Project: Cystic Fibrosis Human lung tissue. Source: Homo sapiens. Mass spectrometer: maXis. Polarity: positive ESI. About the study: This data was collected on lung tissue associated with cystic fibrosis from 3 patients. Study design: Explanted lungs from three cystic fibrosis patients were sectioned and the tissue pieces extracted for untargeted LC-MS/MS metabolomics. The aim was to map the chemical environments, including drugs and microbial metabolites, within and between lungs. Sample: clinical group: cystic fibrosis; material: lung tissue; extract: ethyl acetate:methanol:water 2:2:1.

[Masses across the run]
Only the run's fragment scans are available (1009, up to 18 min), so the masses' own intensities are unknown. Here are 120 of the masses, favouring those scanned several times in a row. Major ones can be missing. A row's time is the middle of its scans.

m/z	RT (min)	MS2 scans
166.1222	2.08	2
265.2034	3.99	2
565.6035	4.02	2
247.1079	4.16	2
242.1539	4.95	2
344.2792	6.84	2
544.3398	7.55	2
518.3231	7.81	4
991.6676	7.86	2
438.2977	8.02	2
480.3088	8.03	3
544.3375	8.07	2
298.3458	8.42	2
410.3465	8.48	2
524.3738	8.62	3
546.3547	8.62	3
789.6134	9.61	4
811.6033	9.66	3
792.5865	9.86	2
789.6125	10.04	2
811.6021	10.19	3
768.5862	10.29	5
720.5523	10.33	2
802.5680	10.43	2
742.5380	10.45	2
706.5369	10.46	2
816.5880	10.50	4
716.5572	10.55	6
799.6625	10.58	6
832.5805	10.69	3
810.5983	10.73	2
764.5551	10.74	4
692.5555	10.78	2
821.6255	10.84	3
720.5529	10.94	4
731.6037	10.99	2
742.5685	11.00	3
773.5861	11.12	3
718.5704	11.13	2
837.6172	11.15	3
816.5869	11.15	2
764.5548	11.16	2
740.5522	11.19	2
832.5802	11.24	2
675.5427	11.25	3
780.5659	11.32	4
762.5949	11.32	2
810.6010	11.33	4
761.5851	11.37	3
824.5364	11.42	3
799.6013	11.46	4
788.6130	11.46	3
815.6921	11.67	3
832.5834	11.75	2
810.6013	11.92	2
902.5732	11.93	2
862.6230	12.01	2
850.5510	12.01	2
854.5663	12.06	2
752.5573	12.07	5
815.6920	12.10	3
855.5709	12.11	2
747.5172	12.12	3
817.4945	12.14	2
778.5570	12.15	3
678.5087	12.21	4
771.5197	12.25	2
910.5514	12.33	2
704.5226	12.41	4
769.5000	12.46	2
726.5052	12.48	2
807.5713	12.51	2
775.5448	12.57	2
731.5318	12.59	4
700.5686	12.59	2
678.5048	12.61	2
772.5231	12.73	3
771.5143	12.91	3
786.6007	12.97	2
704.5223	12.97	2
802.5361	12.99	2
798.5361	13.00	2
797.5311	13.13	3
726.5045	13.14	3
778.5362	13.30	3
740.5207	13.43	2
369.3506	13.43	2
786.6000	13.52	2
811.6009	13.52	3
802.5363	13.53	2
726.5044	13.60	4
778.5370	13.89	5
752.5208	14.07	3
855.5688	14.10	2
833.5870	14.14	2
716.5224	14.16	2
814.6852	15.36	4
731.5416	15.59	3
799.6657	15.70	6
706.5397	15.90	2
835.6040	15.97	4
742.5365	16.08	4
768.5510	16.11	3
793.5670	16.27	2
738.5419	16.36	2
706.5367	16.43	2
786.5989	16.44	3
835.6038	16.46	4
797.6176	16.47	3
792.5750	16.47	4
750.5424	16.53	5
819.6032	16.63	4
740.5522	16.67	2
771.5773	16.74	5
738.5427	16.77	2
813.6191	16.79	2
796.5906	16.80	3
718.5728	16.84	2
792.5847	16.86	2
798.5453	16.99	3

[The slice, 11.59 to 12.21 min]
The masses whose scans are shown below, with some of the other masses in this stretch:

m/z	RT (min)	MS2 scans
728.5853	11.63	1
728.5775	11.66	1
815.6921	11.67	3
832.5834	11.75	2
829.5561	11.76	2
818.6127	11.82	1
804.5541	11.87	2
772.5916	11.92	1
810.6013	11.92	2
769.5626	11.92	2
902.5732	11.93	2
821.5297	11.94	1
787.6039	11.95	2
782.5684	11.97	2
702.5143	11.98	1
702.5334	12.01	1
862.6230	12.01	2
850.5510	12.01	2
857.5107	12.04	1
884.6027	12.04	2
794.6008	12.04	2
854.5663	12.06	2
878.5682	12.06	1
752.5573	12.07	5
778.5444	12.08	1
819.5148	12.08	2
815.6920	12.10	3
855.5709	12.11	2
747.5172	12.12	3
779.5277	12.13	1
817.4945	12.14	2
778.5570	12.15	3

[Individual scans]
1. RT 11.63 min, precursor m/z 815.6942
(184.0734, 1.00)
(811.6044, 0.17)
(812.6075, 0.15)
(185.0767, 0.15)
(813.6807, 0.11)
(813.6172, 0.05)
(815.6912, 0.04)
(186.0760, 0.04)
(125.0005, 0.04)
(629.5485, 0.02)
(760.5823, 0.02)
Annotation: Likely formula C47H95N2O6P ([M+H]+, ion C47H96N2O6P+). A better scan would help confirm this.

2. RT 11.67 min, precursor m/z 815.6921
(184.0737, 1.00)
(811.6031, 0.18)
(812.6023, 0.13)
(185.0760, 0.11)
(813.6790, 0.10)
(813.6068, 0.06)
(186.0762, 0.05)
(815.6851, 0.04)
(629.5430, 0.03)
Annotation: Tentatively the lipid SM 42:2;O2 (C47H93N2O6P, [M+H]+). What was isolated is the M+2 isotope of that ion.

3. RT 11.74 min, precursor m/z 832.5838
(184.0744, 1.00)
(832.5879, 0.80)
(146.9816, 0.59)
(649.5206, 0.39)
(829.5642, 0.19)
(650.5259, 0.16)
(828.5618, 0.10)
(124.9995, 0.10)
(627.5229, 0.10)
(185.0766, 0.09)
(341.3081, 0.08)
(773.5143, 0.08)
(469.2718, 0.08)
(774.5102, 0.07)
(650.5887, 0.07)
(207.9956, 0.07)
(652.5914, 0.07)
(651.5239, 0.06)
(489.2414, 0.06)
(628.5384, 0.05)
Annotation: Ion formula probably C46H84NNaO8P+. Likely class: Glycerophospholipids.
Peak assignments:
- 832.5879 C46H84NNaO8P+ (precursor)
- 774.5102 C42H74NNaO8P+ (C4H10 lost)
- 773.5143 C43H75NaO8P+ (C3H9N lost)
- 489.2414 C25H39NaO6P+

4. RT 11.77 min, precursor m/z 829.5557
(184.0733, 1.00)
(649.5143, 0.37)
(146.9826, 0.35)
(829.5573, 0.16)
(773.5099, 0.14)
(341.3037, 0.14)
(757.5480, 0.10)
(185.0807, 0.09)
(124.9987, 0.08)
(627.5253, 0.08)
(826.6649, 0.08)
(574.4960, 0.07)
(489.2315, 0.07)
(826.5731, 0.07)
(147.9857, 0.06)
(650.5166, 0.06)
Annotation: Tentatively the lipid PC 40:9 (C48H78NO8P, [M+H]+). What was isolated is the M+1 isotope of that ion.

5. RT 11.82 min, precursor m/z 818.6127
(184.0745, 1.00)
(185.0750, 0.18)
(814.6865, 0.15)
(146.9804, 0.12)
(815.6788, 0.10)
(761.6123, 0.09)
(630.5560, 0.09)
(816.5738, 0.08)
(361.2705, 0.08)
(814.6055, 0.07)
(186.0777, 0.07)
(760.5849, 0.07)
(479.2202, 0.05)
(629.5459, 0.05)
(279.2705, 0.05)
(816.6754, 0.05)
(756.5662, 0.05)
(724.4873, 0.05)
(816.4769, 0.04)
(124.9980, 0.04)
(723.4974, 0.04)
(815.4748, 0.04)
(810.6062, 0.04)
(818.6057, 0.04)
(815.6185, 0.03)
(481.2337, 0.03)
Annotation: Tentatively the lipid PC O-40:7 (C48H84NO7P, [M+H]+). A better scan would help confirm this.
Peak assignments:
- 818.6057 C48H85NO7P+ (precursor)
- 756.5662 C46H79NO5P+ (C2H6O2 lost)
- 479.2202 C25H36O7P+

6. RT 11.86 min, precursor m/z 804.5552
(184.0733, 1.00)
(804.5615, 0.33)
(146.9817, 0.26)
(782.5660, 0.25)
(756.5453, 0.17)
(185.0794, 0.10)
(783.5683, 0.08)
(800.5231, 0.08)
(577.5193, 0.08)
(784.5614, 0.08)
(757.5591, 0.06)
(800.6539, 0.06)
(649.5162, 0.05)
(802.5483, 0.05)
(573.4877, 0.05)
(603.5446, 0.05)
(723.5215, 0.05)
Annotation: Probably PC 38:7, C46H78NO8P, as [M+H]+.
Peak assignments:
- 804.5615 C46H79NO8P+ (precursor)
- 577.5193 C37H69O4+
- 573.4877 C37H65O4+

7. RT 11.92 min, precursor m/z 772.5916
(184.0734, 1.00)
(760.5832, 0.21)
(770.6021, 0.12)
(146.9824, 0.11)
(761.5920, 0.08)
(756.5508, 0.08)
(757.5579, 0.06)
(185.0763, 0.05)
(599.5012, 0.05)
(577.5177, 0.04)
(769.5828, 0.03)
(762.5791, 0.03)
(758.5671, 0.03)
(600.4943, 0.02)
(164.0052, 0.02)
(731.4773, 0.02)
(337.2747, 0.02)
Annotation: Ion formula probably C43H83NO8P+.
Peak assignments:
- 756.5508 C42H79NO8P+ (CH4 lost)

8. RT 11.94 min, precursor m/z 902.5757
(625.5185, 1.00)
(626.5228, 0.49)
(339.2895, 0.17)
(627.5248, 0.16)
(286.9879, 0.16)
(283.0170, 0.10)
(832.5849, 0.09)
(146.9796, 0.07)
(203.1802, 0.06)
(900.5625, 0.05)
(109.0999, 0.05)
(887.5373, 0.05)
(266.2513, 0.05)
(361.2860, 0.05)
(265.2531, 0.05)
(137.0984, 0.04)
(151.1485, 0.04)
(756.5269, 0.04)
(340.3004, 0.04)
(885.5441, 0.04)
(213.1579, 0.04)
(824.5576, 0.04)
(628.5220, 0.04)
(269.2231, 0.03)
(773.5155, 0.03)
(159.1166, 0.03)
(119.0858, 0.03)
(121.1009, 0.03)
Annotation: Composition C47H85NO13P+; not identified further. Likely class: Glycerophospholipids.
Peak assignments:
- 885.5441 C47H82O13P+ (NH3 lost)
- 361.2860 C20H42O3P+
- 340.3004 C24H38N+
- 339.2895 C21H39O3+
- 265.2531 C18H33O+
- 203.1802 C15H23+
- 151.1485 C11H19+

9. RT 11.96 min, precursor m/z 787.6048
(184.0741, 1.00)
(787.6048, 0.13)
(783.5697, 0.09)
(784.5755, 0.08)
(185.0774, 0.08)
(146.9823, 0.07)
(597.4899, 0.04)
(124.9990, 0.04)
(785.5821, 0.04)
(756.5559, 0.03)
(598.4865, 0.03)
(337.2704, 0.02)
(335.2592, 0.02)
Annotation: Composition C44H85NO8P+; not identified further. Likely class: Glycerophospholipids. What was isolated is the M+1 isotope of that ion.

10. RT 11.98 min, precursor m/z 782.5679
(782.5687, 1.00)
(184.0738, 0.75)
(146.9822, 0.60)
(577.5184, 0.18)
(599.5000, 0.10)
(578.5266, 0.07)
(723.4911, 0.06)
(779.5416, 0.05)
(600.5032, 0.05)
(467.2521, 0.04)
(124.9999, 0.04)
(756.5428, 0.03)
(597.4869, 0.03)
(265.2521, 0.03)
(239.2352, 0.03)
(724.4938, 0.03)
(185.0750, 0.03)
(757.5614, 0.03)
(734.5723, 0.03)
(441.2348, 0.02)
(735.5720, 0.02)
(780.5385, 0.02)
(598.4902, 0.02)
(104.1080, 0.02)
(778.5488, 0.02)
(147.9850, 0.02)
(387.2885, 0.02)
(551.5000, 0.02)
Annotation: Composition C42H82NNaO8P+; not identified further. Likely class: Glycerophospholipids.
Peak assignments:
- 782.5687 C42H82NNaO8P+ (precursor)
- 724.4938 C38H72NNaO8P+ (C4H10 lost)
- 723.4911 C39H73NaO8P+ (C3H9N lost)
- 467.2521 C23H41NaO6P+
- 239.2352 C16H31O+

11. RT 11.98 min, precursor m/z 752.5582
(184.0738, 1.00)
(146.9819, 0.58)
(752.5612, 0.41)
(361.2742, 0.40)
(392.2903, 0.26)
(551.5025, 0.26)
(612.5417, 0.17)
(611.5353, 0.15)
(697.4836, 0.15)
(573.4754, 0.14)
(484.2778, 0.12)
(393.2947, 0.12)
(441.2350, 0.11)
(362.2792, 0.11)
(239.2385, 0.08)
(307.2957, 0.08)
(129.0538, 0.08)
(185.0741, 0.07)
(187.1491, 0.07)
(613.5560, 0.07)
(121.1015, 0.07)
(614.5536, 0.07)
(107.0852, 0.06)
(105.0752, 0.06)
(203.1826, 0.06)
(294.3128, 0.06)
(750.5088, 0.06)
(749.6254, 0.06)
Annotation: Composition C43H79NO7P+; not identified further. Likely class: Glycerophospholipids.
Peak assignments:
- 752.5612 C43H79NO7P+ (precursor)
- 614.5536 C40H72NO3+
- 613.5560 C41H73O3+
- 551.5025 C35H67O4+
- 392.2903 C20H43NO4P+
- 361.2742 C23H37O3+
- 239.2385 C16H31O+
- 187.1491 C14H19+
- 129.0538 C6H9O3+
- 121.1015 C9H13+
- 107.0852 C8H11+

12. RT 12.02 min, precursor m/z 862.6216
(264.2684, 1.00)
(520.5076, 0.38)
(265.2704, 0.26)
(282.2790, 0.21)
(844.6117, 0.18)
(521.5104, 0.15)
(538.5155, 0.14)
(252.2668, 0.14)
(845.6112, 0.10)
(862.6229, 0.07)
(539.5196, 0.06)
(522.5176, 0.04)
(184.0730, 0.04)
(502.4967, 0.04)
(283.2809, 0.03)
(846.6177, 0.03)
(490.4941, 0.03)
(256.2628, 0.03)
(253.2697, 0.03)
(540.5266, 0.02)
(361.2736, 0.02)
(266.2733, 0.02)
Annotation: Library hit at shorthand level: Hex2Cer 18:1;O2/16:0 | C46H87NO13 | [M+H]+. Compound class: dihexosylceramide.
Peak assignments:
- 862.6229 C46H88NO13+ (precursor)
- 844.6117 C46H86NO12+ (H2O lost)
- 538.5155 C34H68NO3+
- 520.5076 C34H66NO2+
- 502.4967 C34H64NO+
- 282.2790 C18H36NO+
- 264.2684 C18H34N+
- 256.2628 C16H34NO+
- 252.2668 C17H34N+

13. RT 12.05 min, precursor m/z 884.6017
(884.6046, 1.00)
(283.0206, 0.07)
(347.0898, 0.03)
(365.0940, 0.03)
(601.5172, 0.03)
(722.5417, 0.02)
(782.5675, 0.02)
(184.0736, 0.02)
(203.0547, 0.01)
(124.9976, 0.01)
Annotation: Elutes with scan 12, and together they fit one molecule, C46H87NO13, as [M+H]+ there and [M+Na]+ here. Tentatively the lipid Hex2Cer 34:1;O2 (C46H87NO13, [M+Na]+). A better scan would help confirm this.
Peak assignments:
- 884.6046 C46H87NNaO13+ (precursor)
- 782.5675 C40H80NO13+
- 722.5417 C38H76NO11+
- 203.0547 C8H11O6+

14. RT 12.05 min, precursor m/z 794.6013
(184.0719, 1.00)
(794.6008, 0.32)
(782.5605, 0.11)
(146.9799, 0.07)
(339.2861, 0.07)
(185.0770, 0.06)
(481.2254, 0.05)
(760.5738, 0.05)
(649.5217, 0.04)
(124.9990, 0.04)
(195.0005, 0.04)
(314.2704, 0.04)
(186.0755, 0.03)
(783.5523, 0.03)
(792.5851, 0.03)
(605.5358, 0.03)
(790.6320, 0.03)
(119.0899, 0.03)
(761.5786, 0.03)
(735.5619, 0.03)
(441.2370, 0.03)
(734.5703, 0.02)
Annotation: Likely formula C46H84NO7P ([M+H]+, ion C46H85NO7P+). Likely class: Glycerophospholipids. A better scan would help confirm this.

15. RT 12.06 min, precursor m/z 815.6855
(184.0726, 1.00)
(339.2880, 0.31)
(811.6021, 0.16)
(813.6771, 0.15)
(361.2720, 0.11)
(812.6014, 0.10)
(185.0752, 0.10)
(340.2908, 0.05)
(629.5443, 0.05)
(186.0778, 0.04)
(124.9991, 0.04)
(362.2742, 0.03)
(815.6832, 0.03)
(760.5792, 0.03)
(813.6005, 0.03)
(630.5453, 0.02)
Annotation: Ion formula probably C47H94N2O6P+. What was isolated is the M+2 isotope of that ion.

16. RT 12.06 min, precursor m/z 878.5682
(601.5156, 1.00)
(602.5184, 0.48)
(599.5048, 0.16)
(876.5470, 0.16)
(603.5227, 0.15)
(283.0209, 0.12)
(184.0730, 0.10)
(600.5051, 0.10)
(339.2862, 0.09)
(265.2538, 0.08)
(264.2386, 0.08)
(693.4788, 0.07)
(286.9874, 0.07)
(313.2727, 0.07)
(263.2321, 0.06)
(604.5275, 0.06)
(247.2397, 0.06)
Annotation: Likely formula C45H81O13P ([M+NH4]+, ion C45H85NO13P+).
Peak assignments:
- 601.5156 C39H69O4+
- 599.5048 C39H67O4+
- 313.2727 C19H37O3+
- 283.0209 C8H12O9P+
- 265.2538 C18H33O+

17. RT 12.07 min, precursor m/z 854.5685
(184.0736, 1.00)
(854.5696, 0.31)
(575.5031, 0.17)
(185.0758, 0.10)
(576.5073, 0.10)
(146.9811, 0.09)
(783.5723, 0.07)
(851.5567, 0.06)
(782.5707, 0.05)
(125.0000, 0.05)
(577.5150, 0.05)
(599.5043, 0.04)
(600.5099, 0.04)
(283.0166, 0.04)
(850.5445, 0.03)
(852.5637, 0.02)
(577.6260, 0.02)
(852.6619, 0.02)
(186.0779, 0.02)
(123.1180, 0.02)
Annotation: Lipid PC 42:10 (C50H80NO8P, [M+H]+); chains and positions are not fixed.
Peak assignments:
- 854.5696 C50H81NO8P+ (precursor)
- 599.5043 C39H67O4+
- 576.5073 C33H71NO4P+
- 575.5031 C37H67O4+

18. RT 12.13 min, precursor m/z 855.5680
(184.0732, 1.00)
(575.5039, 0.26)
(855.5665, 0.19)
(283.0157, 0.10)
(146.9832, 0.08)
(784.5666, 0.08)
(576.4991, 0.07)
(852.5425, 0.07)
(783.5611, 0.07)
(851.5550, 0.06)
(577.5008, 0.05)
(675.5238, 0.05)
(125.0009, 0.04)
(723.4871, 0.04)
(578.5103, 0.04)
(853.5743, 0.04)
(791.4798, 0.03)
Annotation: Probably PC 42:10, C50H80NO8P, as [M+H]+. What was isolated is the M+1 isotope of that ion.

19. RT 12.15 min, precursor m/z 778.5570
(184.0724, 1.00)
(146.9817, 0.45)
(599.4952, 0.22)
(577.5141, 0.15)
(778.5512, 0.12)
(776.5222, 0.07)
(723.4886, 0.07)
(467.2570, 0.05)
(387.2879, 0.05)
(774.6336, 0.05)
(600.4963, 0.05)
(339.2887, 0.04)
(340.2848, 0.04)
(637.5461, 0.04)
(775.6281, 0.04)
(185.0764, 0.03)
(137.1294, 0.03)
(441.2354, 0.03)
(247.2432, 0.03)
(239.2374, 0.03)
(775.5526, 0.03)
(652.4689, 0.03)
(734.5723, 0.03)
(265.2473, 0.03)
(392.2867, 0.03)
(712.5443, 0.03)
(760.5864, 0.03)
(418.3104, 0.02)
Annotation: Tentatively the lipid PS 35:0 (C41H80NO10P, [M+H]+). A better scan would help confirm this.
Peak assignments:
- 778.5512 C41H81NO10P+ (precursor)
- 387.2879 C25H39O3+
- 340.2848 C20H38NO3+
- 339.2887 C21H39O3+

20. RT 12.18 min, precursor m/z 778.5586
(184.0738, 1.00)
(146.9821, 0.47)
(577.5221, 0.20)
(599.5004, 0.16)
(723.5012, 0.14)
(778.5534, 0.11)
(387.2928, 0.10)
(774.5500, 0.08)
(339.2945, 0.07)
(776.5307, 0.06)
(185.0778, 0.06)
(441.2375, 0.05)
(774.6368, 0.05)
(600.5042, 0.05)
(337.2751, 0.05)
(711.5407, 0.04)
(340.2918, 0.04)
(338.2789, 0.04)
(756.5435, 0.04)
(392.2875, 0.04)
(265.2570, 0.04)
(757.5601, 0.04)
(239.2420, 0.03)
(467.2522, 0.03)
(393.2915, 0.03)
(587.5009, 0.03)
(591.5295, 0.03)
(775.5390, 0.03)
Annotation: Tentatively the lipid PS 35:0 (C41H80NO10P, [M+H]+). A better scan would help confirm this.
Peak assignments:
- 778.5534 C41H81NO10P+ (precursor)
- 599.5004 C39H67O4+
- 337.2751 C21H37O3+

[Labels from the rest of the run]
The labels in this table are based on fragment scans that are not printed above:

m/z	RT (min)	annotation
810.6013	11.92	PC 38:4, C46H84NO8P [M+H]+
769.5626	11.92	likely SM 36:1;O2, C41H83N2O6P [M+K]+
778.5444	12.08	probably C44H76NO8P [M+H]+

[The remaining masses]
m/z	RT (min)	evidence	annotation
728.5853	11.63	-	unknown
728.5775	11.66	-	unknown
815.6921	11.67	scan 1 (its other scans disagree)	probably C47H95N2O6P [M+H]+
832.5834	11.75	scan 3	tentatively C46H84NNaO8P+
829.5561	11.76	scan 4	perhaps an isotope peak of C48H79NO8P+
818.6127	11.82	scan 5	tentatively PC O-40:7, C48H84NO7P [M+H]+
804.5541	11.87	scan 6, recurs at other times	likely PC 38:7, C46H78NO8P [M+H]+ (perhaps background, or a peak's tail)
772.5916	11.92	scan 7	tentatively C43H83NO8P+
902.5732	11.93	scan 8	C47H85NO13P+
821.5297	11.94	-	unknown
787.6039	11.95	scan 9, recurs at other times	perhaps an isotope peak of C44H85NO8P+ (perhaps background, or a peak's tail)
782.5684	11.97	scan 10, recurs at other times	C42H82NNaO8P+ (perhaps background, or a peak's tail)
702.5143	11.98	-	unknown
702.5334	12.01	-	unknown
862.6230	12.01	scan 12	putatively Hex2Cer 18:1;O2/16:0, C46H87NO13 [M+H]+
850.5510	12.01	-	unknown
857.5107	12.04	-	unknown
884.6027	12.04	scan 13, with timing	probably [M+Na]+ of the molecule that gives 862.6230 (putatively Hex2Cer 18:1;O2/16:0)
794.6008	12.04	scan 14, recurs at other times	probably C46H84NO7P [M+H]+ (perhaps background, or a peak's tail)
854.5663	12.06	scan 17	PC 42:10, C50H80NO8P [M+H]+
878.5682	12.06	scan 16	probably C45H81O13P [M+NH4]+
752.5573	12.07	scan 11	C43H79NO7P+
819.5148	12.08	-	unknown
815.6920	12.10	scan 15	perhaps an isotope peak of C47H94N2O6P+
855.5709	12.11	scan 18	perhaps an isotope peak of C50H81NO8P+
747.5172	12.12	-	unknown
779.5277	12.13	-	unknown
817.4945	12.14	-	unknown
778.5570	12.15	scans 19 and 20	tentatively PS 35:0, C41H80NO10P [M+H]+

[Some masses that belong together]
- At 12.01 min, 2 masses probably come from one molecule, putatively Hex2Cer 18:1;O2/16:0 (C46H87NO13): 862.6230 [M+H]+ and 884.6027 [M+Na]+.